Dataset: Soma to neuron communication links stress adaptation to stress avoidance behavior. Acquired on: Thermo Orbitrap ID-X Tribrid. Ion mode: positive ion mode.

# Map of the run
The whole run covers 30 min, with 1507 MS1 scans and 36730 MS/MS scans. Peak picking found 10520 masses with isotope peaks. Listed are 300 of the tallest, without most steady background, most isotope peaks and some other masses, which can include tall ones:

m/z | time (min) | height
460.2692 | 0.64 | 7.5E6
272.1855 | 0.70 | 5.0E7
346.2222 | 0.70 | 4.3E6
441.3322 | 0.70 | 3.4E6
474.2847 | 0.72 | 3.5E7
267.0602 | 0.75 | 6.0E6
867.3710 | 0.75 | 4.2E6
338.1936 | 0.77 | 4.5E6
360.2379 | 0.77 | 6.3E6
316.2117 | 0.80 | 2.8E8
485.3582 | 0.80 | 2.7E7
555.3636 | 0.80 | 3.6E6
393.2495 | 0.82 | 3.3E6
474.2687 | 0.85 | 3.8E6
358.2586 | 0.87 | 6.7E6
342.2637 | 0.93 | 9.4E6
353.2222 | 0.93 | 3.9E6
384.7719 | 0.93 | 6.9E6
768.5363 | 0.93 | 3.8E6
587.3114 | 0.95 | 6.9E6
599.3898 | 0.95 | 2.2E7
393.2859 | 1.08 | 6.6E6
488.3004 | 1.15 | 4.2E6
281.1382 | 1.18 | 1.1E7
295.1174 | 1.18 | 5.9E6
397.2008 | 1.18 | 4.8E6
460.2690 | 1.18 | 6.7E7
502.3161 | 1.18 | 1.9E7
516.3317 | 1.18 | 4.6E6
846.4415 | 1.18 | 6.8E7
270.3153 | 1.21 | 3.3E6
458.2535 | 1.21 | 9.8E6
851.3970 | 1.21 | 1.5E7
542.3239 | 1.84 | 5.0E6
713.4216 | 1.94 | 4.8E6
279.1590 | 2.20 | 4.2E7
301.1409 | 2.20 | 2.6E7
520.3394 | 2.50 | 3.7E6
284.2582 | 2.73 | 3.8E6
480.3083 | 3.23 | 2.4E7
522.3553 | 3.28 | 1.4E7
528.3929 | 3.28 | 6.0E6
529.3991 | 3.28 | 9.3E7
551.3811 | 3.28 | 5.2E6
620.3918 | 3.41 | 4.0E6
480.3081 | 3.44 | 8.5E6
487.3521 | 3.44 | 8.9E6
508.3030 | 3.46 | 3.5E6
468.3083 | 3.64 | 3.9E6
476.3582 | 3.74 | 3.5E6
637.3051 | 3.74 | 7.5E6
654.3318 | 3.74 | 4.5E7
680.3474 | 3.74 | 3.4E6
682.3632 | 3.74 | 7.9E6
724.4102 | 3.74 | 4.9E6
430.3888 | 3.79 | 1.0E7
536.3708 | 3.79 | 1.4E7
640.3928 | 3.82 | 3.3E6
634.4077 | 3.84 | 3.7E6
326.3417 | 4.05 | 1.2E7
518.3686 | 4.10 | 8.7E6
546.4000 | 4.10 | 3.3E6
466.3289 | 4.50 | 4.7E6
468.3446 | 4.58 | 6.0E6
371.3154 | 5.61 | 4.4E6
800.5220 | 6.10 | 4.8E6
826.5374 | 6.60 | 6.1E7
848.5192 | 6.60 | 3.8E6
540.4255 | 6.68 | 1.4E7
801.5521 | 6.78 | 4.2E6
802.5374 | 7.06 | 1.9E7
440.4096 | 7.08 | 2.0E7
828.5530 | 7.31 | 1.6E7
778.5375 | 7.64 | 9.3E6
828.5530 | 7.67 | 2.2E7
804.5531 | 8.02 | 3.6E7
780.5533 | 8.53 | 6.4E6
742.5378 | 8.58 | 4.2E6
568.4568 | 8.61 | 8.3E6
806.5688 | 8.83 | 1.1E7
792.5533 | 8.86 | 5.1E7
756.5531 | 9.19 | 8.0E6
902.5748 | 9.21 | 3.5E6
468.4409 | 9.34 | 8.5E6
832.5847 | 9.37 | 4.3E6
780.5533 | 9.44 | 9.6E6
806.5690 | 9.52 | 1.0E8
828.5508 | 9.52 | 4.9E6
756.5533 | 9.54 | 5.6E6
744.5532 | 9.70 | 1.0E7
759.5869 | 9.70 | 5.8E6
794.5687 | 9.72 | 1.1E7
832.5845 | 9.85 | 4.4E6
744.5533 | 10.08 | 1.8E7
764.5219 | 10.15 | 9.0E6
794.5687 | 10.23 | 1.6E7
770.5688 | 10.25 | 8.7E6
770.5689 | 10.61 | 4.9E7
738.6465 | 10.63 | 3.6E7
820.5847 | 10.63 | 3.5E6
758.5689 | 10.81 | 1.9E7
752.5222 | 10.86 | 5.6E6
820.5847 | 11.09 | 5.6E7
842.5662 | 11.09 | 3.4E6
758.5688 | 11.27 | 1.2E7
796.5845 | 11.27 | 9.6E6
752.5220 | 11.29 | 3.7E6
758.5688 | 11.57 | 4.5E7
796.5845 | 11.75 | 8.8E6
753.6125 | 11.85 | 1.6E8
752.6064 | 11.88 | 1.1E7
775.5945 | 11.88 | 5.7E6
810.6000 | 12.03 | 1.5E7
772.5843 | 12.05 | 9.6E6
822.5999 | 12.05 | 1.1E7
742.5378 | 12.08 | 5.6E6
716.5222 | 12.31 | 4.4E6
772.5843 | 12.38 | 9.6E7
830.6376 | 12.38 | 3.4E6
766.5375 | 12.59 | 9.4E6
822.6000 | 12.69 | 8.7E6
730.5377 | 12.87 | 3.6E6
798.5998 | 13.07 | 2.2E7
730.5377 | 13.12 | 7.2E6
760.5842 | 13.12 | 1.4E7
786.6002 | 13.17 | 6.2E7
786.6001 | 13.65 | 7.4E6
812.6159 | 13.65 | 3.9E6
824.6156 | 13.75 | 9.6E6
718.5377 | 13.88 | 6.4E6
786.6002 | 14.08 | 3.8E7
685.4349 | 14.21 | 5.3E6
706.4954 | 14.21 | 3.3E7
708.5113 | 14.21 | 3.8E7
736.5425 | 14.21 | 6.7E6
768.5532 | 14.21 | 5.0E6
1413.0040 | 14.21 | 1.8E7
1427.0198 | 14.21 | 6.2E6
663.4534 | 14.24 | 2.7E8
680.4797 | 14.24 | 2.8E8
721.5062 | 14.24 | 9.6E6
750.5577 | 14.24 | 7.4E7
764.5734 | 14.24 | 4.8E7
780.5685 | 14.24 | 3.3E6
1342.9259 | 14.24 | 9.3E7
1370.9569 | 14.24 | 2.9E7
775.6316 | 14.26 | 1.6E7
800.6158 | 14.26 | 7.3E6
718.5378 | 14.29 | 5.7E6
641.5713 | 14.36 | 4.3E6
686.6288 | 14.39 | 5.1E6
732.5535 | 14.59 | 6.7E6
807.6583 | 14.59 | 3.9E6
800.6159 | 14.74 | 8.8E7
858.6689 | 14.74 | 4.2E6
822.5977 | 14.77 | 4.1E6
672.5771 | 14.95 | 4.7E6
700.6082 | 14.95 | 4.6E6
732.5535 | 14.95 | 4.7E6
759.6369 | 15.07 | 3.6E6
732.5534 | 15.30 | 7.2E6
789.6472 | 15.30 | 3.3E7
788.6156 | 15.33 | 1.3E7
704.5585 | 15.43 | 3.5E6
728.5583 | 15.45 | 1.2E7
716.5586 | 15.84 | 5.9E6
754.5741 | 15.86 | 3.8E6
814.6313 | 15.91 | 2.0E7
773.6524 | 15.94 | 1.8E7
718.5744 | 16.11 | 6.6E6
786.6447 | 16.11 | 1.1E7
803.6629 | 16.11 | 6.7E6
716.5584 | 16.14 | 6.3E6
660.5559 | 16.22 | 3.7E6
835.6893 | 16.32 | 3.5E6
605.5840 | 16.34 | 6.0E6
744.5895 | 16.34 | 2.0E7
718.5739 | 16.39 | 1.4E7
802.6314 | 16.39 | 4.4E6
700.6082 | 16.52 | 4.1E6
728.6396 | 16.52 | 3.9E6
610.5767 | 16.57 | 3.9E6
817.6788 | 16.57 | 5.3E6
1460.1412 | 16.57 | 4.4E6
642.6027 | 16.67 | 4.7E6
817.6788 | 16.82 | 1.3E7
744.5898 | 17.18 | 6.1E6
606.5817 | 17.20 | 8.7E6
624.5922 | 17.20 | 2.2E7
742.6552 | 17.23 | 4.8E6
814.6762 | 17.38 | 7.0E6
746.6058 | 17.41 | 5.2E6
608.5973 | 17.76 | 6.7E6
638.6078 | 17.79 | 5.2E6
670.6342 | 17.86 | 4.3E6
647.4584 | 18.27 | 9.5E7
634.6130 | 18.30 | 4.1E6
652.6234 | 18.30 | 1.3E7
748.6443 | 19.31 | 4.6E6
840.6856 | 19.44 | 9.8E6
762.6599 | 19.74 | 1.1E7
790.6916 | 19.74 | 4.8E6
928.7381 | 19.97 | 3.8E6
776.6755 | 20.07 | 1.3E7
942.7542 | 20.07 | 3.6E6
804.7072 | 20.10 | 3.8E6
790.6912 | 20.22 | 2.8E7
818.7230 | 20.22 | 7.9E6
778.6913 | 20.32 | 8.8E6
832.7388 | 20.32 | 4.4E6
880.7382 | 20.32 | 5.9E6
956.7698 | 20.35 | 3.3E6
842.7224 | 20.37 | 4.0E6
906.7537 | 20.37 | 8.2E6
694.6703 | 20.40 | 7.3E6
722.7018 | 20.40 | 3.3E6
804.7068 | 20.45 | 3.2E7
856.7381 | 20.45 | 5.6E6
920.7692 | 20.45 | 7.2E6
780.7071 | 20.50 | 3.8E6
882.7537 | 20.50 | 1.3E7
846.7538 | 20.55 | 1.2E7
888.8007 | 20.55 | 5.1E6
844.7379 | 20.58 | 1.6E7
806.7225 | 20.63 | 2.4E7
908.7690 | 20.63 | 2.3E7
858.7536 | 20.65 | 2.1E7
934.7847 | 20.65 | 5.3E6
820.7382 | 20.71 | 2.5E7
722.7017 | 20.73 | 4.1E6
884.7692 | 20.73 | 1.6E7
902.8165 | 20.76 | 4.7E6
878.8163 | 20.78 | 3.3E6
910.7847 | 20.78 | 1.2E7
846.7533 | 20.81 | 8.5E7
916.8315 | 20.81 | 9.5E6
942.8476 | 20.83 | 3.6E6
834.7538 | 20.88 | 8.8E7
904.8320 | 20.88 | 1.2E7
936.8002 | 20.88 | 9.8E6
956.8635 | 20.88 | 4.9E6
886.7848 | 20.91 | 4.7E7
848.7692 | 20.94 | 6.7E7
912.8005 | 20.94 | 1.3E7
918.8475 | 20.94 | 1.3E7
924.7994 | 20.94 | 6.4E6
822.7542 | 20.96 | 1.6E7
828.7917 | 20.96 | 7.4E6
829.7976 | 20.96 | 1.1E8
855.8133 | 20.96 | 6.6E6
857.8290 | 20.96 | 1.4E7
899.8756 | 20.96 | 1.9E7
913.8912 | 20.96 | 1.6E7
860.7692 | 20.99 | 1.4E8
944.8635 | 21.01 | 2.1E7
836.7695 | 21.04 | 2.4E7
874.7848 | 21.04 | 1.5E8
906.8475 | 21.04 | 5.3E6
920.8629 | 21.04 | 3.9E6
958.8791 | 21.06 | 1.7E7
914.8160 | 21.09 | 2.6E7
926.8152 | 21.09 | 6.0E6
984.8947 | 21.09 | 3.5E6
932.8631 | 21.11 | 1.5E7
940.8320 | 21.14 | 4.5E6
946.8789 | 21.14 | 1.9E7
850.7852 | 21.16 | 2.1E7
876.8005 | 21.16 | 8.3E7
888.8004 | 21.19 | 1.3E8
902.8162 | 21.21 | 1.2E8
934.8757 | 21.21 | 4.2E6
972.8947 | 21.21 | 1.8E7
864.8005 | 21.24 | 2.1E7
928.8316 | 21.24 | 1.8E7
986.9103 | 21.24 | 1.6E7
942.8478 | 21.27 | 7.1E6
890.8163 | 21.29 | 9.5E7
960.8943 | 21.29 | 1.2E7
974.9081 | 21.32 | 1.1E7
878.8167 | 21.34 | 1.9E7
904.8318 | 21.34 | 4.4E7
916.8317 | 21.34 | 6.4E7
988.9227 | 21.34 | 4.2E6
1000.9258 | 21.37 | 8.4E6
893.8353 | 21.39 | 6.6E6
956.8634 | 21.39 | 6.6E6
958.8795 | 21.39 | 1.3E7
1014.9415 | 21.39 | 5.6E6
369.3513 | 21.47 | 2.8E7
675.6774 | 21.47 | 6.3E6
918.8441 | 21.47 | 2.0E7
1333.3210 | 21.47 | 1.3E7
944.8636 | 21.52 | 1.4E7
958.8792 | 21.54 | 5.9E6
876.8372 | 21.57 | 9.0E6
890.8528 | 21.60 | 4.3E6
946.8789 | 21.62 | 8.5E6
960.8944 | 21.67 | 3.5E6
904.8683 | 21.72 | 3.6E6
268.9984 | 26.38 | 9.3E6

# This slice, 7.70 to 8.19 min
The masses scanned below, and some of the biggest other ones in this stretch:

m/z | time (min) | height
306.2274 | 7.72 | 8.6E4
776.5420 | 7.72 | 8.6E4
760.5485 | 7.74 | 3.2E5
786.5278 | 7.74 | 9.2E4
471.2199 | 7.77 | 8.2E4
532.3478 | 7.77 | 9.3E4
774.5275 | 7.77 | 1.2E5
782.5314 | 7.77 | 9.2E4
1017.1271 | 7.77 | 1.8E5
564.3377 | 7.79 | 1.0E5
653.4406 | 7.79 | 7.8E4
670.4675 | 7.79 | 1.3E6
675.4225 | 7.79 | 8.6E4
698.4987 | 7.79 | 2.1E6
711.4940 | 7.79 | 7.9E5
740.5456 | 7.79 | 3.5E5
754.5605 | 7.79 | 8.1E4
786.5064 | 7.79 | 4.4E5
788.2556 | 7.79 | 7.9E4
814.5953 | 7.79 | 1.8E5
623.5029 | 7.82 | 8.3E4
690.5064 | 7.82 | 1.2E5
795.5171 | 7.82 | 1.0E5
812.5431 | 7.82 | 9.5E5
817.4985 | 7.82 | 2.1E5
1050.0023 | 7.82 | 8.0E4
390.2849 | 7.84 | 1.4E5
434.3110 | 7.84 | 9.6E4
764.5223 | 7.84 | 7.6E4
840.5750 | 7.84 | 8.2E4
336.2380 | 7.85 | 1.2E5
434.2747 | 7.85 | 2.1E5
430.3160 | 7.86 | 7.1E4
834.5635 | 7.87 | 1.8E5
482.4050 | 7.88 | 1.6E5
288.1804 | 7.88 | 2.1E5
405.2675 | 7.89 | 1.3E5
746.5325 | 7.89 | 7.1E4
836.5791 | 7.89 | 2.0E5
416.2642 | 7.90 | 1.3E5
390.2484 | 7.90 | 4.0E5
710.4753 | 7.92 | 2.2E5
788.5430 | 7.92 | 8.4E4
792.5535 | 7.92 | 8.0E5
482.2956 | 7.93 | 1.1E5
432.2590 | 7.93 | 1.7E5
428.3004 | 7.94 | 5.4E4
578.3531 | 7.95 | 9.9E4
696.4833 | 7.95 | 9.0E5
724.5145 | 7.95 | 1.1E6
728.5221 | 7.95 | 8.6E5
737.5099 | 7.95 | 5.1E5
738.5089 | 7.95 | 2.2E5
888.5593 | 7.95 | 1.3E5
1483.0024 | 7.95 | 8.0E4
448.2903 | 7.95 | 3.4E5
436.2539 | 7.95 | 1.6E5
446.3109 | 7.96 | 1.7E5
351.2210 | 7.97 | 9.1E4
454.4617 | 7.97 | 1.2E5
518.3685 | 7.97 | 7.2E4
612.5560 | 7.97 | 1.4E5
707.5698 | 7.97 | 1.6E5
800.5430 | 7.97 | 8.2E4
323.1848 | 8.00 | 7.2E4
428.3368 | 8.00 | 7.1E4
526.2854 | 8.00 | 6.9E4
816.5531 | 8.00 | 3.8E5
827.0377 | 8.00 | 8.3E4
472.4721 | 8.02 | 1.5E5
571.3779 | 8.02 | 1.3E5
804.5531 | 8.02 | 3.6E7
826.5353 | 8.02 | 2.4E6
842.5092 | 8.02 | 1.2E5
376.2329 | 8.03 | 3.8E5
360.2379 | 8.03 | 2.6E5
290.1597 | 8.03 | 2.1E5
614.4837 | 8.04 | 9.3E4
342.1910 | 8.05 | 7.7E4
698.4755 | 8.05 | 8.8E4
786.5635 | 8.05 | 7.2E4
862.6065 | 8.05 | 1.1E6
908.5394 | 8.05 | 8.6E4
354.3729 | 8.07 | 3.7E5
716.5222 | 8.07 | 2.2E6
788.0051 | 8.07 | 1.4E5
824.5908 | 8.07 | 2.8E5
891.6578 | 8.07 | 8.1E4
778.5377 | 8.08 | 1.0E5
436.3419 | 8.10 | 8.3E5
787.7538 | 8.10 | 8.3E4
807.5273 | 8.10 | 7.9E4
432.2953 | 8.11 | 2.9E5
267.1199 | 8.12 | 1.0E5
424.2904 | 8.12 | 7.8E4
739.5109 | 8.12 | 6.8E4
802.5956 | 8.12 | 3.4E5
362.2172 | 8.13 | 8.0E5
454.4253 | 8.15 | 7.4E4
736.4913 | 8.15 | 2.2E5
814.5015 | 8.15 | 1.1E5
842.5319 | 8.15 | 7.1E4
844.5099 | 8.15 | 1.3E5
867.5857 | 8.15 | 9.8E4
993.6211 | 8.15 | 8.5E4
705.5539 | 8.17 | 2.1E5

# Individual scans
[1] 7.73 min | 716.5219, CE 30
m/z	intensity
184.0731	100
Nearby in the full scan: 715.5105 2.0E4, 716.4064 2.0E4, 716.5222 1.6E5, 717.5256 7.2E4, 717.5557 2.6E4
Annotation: Ion formula C39H75NO8P+; adduct and structure open. Estimated probability 0.97. Class: Glycerophospholipids.
Peak assignments: 184.0731 C5H15NO4P+

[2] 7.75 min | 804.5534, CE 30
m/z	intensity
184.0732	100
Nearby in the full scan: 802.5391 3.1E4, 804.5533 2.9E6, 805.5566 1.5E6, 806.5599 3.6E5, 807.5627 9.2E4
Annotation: [M+H]+ of PC 38:7, C46H78NO8P. Estimated probability 1.00.
Peak assignments: 184.0732 C5H15NO4P+

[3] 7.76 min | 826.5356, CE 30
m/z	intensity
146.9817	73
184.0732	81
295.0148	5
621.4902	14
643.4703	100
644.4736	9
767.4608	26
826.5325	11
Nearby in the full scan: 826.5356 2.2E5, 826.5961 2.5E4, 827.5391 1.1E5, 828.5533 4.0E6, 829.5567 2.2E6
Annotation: Appears at about the same time as scan 2, and together they fit one molecule, C46H78NO8P, as [M+H]+ there and [M+Na]+ here. That would make the ion C46H78NNaO8P+.
Peak assignments: 146.9817 C2H5NaO4P+; 621.4902 C44H63NO+•; 767.4608 C43H69NaO8P+; 826.5325 C46H78NNaO8P+ (precursor)

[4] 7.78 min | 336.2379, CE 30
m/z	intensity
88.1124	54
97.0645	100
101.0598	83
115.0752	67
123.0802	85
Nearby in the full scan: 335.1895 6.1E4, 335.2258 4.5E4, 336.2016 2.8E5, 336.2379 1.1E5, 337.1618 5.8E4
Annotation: Ion formula C16H34NO6+; adduct and structure open. Estimated probability 0.98.
Peak assignments: 97.0645 C6H9O+; 101.0598 C5H9O2+; 115.0752 C6H11O2+; 123.0802 C8H11O+

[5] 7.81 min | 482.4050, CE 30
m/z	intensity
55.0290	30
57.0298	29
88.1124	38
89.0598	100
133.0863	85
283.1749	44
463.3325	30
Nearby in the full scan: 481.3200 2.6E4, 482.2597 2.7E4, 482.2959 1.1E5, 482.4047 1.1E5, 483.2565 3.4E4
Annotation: Ion formula C25H56NO7+; adduct and structure open. Estimated probability 0.98. Class: Organooxygen compounds.
Peak assignments: 283.1749 C12H27O7+

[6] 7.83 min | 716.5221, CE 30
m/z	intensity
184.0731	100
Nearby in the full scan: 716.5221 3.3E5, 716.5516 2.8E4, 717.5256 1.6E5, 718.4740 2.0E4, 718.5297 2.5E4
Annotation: Ion formula C39H75NO8P+; adduct and structure open. Estimated probability 0.97. Class: Glycerophospholipids.
Peak assignments: 184.0731 C5H15NO4P+

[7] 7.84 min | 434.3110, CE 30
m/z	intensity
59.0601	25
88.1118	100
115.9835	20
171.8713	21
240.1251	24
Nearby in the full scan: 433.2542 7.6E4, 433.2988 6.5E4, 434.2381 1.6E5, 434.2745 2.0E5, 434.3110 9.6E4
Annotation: Low-mass fragments fit 88.1118 C5H14N+, 59.0601 C2H7N2+. The spectrum may be mixed.

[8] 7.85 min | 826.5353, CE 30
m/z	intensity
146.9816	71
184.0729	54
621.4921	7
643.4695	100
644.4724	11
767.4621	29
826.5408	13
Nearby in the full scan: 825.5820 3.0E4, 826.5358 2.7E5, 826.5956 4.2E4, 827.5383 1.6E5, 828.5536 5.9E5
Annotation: Elutes with scan 2, and the two masses fit one molecule, C46H78NO8P, as [M+H]+ there and [M+Na]+ here. That would make the ion C46H78NNaO8P+.
Peak assignments: 146.9816 C2H5NaO4P+; 767.4621 C43H69NaO8P+; 826.5408 C46H78NNaO8P+ (precursor)

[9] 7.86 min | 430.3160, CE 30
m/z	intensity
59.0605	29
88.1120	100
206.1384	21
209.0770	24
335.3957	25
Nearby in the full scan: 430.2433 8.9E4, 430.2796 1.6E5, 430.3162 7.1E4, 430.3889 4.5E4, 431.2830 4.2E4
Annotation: Low-mass fragments fit 88.1120 C5H14N+, 59.0605 C2H7N2+. Candidate ion formulas, none certain: C23H44NO6+, score 0.28. The spectrum may be mixed.

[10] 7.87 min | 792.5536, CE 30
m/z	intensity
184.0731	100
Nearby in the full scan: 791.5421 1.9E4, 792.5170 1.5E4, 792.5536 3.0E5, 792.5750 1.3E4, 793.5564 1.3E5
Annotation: Best ion formula, uncertain: C45H79NO8P+.
Peak assignments: 184.0731 C5H15NO4P+

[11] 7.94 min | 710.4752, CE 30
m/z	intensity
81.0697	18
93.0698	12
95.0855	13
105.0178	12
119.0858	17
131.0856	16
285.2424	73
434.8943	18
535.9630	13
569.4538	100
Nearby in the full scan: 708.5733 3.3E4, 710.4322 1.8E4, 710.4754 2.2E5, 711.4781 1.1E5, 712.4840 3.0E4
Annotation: Level 3: PE 34:5 | C39H68NO8P | [M+H]+.
Peak assignments: 81.0697 C6H9+; 93.0698 C7H9+; 95.0855 C7H11+; 105.0178 C3H5O4+; 119.0858 C9H11+; 131.0856 C10H11+; 285.2424 C17H33O3+

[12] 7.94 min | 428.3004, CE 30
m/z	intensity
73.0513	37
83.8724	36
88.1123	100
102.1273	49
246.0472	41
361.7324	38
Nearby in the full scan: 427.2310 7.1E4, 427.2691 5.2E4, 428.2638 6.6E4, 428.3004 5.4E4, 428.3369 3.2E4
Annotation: Best ion formula, uncertain: C23H42NO6+. Estimated probability 0.68. The spectrum may be mixed.
Peak assignments: 88.1123 C5H14N+; 102.1273 C6H16N+
Chance of each structure for C23H38O6 [M+NH4]+: ornoprostil, CCCCC(C)CC(O)C=CC1C(O)CC(=O)C1CC(=O)CCCCC(=O)OC (0.26); none of these (0.74)

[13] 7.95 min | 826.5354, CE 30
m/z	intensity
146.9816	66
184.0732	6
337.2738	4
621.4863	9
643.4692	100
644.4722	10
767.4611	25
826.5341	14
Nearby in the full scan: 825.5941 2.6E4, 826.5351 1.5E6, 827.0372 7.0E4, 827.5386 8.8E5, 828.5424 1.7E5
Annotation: This mass peaks at the same time as that of scan 2, and the two masses fit one molecule, C46H78NO8P, as [M+H]+ there and [M+Na]+ here. The ion is then C46H78NNaO8P+.
Peak assignments: 146.9816 C2H5NaO4P+; 337.2738 C21H37O3+; 621.4863 C41H65O4+; 767.4611 C43H69NaO8P+; 826.5341 C46H78NNaO8P+ (precursor)

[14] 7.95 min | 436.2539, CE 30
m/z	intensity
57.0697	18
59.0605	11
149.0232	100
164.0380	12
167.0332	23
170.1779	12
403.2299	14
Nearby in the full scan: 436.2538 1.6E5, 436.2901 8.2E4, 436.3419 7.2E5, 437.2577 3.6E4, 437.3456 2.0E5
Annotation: Low-mass fragments fit 59.0605 C2H7N2+, 57.0697 C4H9+. The spectrum may be mixed.

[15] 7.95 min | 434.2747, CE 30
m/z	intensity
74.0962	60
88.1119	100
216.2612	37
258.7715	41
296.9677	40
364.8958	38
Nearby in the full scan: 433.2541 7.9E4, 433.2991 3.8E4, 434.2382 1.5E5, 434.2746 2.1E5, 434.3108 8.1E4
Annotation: Best ion formula, uncertain: C21H40NO8+. A better scan would help confirm this. Estimated probability 0.74. The spectrum may be mixed.
Peak assignments: 74.0962 C4H12N+; 88.1119 C5H14N+

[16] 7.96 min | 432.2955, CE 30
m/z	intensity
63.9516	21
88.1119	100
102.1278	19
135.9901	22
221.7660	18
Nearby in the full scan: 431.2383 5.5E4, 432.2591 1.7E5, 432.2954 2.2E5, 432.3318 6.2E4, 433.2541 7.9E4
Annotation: Best ion formula, uncertain: C22H42NO7+. A better scan would help confirm this. Estimated probability 0.71. The spectrum may be mixed.
Peak assignments: 88.1119 C5H14N+; 102.1278 C6H16N+

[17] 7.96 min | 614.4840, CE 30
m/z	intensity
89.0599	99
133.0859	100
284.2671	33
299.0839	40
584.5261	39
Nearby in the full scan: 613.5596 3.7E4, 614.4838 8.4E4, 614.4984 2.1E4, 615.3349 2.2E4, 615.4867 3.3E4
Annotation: Best ion formula, uncertain: C31H68NO10+. Estimated probability 0.62.
Peak assignments: 89.0599 C4H9O2+; 133.0859 C6H13O3+
Chance of each structure for C31H64O10 [M+NH4]+: CCCCCCCCCCCCCOCCOCCOCCOCCOCCOCCOCCOCCOCCO (0.18); none of these (0.82)

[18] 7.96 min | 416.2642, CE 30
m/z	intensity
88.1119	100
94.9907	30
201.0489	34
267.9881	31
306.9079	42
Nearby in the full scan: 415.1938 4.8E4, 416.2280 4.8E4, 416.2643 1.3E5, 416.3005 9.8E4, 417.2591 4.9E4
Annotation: Best ion formula, uncertain: C21H38NO7+. Another ion of the same compound would help confirm this. Much of the strong signal is not assigned to this ion. The spectrum may be mixed.

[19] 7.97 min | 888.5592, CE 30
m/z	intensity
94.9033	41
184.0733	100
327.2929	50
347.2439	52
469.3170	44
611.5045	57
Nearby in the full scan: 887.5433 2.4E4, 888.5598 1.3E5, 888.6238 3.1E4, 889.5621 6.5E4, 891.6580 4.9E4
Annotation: Best ion formula, uncertain: C46H83NO13P+. Estimated probability 0.73.
Peak assignments: 184.0733 C5H15NO4P+; 347.2439 C21H33NO3+•; 469.3170 C29H43NO4+•; 611.5045 C43H65NO+•

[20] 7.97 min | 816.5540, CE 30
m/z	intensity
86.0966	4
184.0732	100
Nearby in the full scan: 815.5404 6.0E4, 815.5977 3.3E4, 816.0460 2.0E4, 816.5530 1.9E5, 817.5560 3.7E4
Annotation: Best ion formula, uncertain: C47H79NO8P+. A better scan would help confirm this. Estimated probability 0.74.
Peak assignments: 86.0966 C5H12N+; 184.0732 C5H15NO4P+

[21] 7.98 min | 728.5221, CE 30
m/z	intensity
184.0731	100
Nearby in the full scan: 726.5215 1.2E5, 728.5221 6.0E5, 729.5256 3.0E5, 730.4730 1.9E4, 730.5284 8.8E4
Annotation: C40H75NO8P+; most likely C40H74NO8P as [M+H]+. No structure assigned. Estimated probability 0.89. Class: Glycerophospholipids.
Peak assignments: 184.0731 C5H15NO4P+

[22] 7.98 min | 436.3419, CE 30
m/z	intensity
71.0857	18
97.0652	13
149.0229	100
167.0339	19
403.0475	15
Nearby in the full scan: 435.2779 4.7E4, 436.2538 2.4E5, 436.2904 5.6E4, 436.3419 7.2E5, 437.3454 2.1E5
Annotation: C26H46NO4+; most likely C26H42O4 as [M+NH4]+. No structure assigned. Estimated probability 0.92. Class: Benzene and substituted derivatives.
Peak assignments: 71.0857 C5H11+; 97.0652 C6H9O+; 149.0229 C8H5O3+; 167.0339 C8H7O4+
Chance of each structure for C26H42O4 [M+NH4]+: Dinonyl phthalate, CCCCCCCCCOC(=O)c1ccccc1C(=O)OCCCCCCCCC (0.11); Octyl decyl phthalate, CCCCCCCCCCOC(=O)c1ccccc1C(=O)OCCCCCCCC (0.05); 1-O-heptyl 2-O-undecyl benzene-1,2-dicarboxylate, CCCCCCCCCCCOC(=O)c1ccccc1C(=O)OCCCCCCC (0.04); bis(2-ethylheptyl) benzene-1,2-dicarboxylate, CCCCCC(CC)COC(=O)c1ccccc1C(=O)OCC(CC)CCCCC (0.03); none of these (0.77)

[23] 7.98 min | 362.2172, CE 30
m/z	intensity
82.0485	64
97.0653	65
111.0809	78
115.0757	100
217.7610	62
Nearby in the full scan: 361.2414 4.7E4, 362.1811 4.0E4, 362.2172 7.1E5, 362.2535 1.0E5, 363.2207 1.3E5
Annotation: Best ion formula, uncertain: C17H32NO7+. Estimated probability 0.88.
Peak assignments: 97.0653 C6H9O+; 111.0809 C7H11O+; 115.0757 C6H11O2+
Chance of each structure for C17H28O7 [M+NH4]+: Monic acid A, CC(=CC(=O)O)CC1OCC(CC2OC2C(C)C(C)O)C(O)C1O (0.18); none of these (0.82)

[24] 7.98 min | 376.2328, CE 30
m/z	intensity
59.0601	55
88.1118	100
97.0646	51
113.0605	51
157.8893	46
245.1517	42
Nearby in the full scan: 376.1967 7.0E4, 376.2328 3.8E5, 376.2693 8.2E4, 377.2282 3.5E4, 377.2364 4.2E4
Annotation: Best ion formula, uncertain: C18H34NO7+. A better scan would help confirm this. Estimated probability 0.88.
Peak assignments: 88.1118 C5H14N+; 97.0646 C6H9O+; 113.0605 C6H9O2+

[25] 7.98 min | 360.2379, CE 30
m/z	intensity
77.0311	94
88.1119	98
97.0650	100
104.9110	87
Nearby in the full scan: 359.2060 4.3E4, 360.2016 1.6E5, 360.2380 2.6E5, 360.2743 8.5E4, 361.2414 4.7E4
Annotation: Ion formula C18H34NO6+; adduct and structure open. Estimated probability 0.91.
Peak assignments: 88.1119 C5H14N+; 97.0650 C6H9O+

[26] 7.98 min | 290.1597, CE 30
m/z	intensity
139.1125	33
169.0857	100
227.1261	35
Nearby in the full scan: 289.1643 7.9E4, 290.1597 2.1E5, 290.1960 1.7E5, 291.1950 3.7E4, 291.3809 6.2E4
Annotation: C13H24NO6+; most likely C13H20O6 as [M+NH4]+. No structure assigned. A better scan would help confirm this. Estimated probability 0.83.
Peak assignments: 169.0857 C9H13O3+

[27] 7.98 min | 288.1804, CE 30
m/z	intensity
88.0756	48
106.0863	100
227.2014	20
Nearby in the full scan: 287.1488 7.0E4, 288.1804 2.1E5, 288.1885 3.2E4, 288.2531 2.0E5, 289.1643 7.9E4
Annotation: Ion formula C14H26NO5+; adduct and structure open. A better scan would help confirm this. Estimated probability 0.95. The spectrum may be mixed.
Peak assignments: 88.0756 C4H10NO+; 106.0863 C4H12NO2+
Chance of each structure for C14H25NO5 [M+H]+: O=C(O)CC1(CC(=O)N(CCO)CCO)CCCCC1 (0.28); none of these (0.72)

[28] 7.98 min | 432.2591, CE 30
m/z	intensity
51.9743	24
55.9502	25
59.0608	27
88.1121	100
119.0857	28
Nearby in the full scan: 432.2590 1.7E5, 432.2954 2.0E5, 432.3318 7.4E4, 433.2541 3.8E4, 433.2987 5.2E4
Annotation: Low-mass fragments fit 119.0857 C9H11+, 88.1121 C5H14N+. The spectrum may be mixed.

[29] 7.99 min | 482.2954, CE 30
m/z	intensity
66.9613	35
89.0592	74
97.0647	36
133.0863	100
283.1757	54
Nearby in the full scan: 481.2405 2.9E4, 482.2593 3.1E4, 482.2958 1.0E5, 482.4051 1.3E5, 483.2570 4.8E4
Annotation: Best ion formula, uncertain: C22H44NO10+. Estimated probability 0.57. The spectrum may be mixed.
Peak assignments: 89.0592 C4H9O2+; 97.0647 C6H9O+; 133.0863 C6H13O3+

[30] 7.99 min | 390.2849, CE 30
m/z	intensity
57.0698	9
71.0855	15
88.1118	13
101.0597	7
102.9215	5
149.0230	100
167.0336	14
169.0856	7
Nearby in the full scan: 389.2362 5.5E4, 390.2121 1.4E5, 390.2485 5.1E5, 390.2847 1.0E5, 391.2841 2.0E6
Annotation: Best ion formula, uncertain: C20H40NO6+. Another ion of the same compound would help confirm this. Estimated probability 0.82. The spectrum may be mixed.
Peak assignments: 57.0698 C4H9+; 71.0855 C5H11+; 88.1118 C5H14N+; 101.0597 C5H9O2+; 149.0230 C8H5O3+; 167.0336 C8H7O4+; 169.0856 C9H13O3+

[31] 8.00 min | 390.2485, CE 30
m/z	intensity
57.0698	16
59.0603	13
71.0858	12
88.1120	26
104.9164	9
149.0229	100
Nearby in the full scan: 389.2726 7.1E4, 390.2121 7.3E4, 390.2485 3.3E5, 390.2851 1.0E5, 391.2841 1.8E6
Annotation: Low-mass fragments fit 88.1120 C5H14N+, 71.0858 C5H11+, 59.0603 C2H7N2+, 57.0698 C4H9+.

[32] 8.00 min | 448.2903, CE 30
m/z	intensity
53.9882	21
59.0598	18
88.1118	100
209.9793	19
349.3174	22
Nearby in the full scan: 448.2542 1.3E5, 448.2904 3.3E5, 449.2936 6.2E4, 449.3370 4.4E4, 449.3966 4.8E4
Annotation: Low-mass fragments fit 88.1118 C5H14N+, 59.0598 C2H7N2+.

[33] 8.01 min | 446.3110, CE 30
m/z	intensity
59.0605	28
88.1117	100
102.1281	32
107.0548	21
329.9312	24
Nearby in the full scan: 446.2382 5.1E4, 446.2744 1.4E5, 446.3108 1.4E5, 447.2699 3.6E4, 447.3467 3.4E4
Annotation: Low-mass fragments fit 88.1117 C5H14N+, 59.0605 C2H7N2+. The spectrum may be mixed.

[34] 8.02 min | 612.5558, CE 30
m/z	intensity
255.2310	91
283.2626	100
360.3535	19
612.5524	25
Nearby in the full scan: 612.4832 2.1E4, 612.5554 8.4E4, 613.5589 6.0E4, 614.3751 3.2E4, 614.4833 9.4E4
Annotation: Best ion formula, uncertain: C37H74NO5+. Estimated probability 0.85.
Peak assignments: 255.2310 C16H31O2+; 283.2626 C18H35O2+; 612.5524 C37H74NO5+ (precursor)

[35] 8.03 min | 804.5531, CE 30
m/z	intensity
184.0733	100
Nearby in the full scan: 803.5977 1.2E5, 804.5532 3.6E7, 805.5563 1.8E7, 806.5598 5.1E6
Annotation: [M+H]+ of PC 38:7, C46H78NO8P. Estimated probability 1.00.
Peak assignments: 184.0733 C5H15NO4P+

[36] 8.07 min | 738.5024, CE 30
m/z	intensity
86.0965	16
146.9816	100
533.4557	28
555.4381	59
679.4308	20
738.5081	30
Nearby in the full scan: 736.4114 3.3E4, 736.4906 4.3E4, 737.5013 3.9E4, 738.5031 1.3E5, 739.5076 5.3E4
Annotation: Best ion formula, uncertain: C39H74NNaO8P+.
Peak assignments: 86.0965 C5H12N+; 146.9816 C2H5NaO4P+; 533.4557 C34H61O4+; 679.4308 C36H65NaO8P+; 738.5081 C39H74NNaO8P+ (precursor)

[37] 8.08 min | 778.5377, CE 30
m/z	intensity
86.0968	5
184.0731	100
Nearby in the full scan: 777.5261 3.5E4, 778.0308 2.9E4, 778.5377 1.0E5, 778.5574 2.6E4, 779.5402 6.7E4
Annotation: C44H77NO8P+; most likely C44H76NO8P as [M+H]+. No structure assigned. Estimated probability 0.85. Class: Glycerophospholipids.
Peak assignments: 86.0968 C5H12N+; 184.0731 C5H15NO4P+

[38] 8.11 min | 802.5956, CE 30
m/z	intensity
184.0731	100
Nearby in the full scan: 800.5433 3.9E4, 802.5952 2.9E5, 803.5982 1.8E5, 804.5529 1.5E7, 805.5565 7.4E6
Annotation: [M+H]+ of PC 36:2;O, C44H84NO9P. Estimated probability 0.93.
Peak assignments: 184.0731 C5H15NO4P+

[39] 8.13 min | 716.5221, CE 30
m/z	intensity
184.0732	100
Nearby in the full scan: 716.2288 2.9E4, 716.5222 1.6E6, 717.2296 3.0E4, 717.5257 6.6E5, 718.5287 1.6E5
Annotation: C39H75NO8P+; most likely C39H74NO8P as [M+H]+. No structure assigned. Estimated probability 0.97. Class: Glycerophospholipids.
Peak assignments: 184.0732 C5H15NO4P+

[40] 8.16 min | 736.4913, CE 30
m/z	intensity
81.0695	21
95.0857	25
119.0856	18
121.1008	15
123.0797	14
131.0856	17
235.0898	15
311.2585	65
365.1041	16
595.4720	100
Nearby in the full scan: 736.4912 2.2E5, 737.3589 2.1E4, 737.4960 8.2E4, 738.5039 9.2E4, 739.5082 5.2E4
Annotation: [M+H]+ of PE 36:6, C41H70NO8P (rule-based lipid annotation). Sum composition; the individual chains are not resolved.
Peak assignments: 81.0695 C6H9+; 95.0857 C7H11+; 119.0856 C9H11+; 121.1008 C9H13+; 123.0797 C8H11O+; 131.0856 C10H11+; 311.2585 C19H35O3+; 595.4720 C39H63O4+

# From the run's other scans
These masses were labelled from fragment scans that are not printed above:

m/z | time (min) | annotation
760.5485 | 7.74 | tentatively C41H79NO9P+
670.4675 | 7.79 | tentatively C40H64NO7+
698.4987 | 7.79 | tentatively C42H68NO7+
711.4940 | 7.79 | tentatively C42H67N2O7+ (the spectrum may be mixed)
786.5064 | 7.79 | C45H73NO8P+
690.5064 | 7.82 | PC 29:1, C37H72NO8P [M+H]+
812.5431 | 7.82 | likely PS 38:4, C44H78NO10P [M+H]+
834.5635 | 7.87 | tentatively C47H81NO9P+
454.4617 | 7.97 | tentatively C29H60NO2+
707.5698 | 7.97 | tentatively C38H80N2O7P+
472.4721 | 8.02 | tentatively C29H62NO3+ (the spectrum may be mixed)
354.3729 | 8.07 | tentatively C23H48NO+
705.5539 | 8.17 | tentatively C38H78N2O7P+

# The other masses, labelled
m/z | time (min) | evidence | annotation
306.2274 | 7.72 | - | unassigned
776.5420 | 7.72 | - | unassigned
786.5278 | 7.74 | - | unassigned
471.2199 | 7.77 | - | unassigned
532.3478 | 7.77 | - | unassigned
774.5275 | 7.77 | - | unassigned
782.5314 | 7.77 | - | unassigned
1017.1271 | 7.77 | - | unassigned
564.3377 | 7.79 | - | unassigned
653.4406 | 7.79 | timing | probably [M+H]+ of the molecule that gives 670.4675 (tentatively C40H60O7)
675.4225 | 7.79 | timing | probably [M+Na]+ of the molecule that gives 670.4675 (tentatively C40H60O7)
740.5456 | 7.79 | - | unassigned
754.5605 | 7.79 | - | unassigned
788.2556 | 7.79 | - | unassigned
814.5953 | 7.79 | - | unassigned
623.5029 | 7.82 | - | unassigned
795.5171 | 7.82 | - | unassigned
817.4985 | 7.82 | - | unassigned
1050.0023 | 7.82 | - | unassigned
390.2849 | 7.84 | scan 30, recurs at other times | tentatively C20H40NO6+ (the spectrum may be mixed) (perhaps background, or a peak's tail)
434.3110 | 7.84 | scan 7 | unassigned
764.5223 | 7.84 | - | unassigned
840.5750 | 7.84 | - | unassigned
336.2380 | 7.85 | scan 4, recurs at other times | C16H34NO6+ (perhaps background, or a peak's tail)
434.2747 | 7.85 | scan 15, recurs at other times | tentatively C21H40NO8+ (the spectrum may be mixed) (perhaps background, or a peak's tail)
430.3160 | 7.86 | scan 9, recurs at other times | unassigned (perhaps background, or a peak's tail)
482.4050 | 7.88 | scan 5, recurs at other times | C25H56NO7+ (perhaps background, or a peak's tail)
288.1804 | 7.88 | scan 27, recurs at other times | probably C14H26NO5+ (the spectrum may be mixed) (perhaps background, or a peak's tail)
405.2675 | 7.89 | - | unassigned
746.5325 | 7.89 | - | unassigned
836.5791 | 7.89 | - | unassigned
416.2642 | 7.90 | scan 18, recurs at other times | tentatively C21H38NO7+ (the spectrum may be mixed) (perhaps background, or a peak's tail)
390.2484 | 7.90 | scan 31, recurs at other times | unassigned (perhaps background, or a peak's tail)
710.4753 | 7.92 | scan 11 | PE 34:5, C39H68NO8P [M+H]+
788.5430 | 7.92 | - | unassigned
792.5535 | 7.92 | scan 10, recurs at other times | tentatively C45H79NO8P+ (perhaps background, or a peak's tail)
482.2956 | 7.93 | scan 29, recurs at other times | tentatively C22H44NO10+ (the spectrum may be mixed) (perhaps background, or a peak's tail)
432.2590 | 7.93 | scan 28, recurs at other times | unassigned (perhaps background, or a peak's tail)
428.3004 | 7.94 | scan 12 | tentatively C23H42NO6+ (the spectrum may be mixed)
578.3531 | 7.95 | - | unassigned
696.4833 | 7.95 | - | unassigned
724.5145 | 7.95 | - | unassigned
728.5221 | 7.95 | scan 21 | probably C40H74NO8P [M+H]+
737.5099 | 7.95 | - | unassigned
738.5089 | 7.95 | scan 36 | tentatively C39H74NNaO8P+
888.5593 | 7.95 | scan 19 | tentatively C46H83NO13P+
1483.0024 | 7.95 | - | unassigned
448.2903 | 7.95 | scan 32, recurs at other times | unassigned (perhaps background, or a peak's tail)
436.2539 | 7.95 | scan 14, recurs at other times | unassigned (perhaps background, or a peak's tail)
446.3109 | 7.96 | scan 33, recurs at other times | unassigned (perhaps background, or a peak's tail)
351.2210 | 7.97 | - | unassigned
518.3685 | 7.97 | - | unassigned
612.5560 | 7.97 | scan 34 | tentatively C37H74NO5+
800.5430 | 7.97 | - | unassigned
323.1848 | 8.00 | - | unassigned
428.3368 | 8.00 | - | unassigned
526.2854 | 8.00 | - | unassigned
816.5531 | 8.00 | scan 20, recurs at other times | tentatively C47H79NO8P+ (perhaps background, or a peak's tail)
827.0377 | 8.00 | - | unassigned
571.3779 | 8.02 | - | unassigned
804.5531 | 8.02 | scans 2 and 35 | PC 38:7, C46H78NO8P [M+H]+
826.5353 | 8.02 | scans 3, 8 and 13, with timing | probably [M+Na]+ of the molecule that gives 804.5531 (PC 38:7)
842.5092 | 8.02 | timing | probably [M+K]+ of the molecule that gives 804.5531 (PC 38:7)
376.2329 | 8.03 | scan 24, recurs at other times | tentatively C18H34NO7+ (perhaps background, or a peak's tail)
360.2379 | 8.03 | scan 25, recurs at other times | C18H34NO6+ (perhaps background, or a peak's tail)
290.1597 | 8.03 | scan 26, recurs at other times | probably C13H20O6 [M+NH4]+ (perhaps background, or a peak's tail)
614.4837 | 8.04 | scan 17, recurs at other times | tentatively C31H68NO10+ (perhaps background, or a peak's tail)
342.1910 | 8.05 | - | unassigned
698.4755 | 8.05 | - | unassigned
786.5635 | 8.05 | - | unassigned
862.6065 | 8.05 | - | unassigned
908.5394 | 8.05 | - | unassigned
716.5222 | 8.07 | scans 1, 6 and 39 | probably C39H74NO8P [M+H]+
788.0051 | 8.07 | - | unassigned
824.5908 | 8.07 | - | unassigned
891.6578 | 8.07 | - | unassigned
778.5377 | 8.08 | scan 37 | probably C44H76NO8P [M+H]+
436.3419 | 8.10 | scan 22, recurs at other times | probably C26H42O4 [M+NH4]+ (perhaps background, or a peak's tail)
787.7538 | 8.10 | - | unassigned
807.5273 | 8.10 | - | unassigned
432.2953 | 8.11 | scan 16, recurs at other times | tentatively C22H42NO7+ (the spectrum may be mixed) (perhaps background, or a peak's tail)
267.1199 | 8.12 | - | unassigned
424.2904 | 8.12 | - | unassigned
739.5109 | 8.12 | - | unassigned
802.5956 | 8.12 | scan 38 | PC 36:2;O, C44H84NO9P [M+H]+
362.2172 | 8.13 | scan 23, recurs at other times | tentatively C17H32NO7+ (perhaps background, or a peak's tail)
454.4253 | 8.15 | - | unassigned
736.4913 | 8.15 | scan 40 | PE 36:6, C41H70NO8P [M+H]+
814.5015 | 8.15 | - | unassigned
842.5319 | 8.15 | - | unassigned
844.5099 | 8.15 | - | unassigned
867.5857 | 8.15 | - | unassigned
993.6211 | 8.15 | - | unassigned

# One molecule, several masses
- At 7.79 min, 3 masses probably come from one molecule, C40H60O7: 670.4675 [M+NH4]+, 653.4406 [M+H]+ and 675.4225 [M+Na]+.
- At 8.02 min, 3 masses probably come from one molecule, PC 38:7 (C46H78NO8P): 804.5531 [M+H]+, 826.5353 [M+Na]+ and 842.5092 [M+K]+.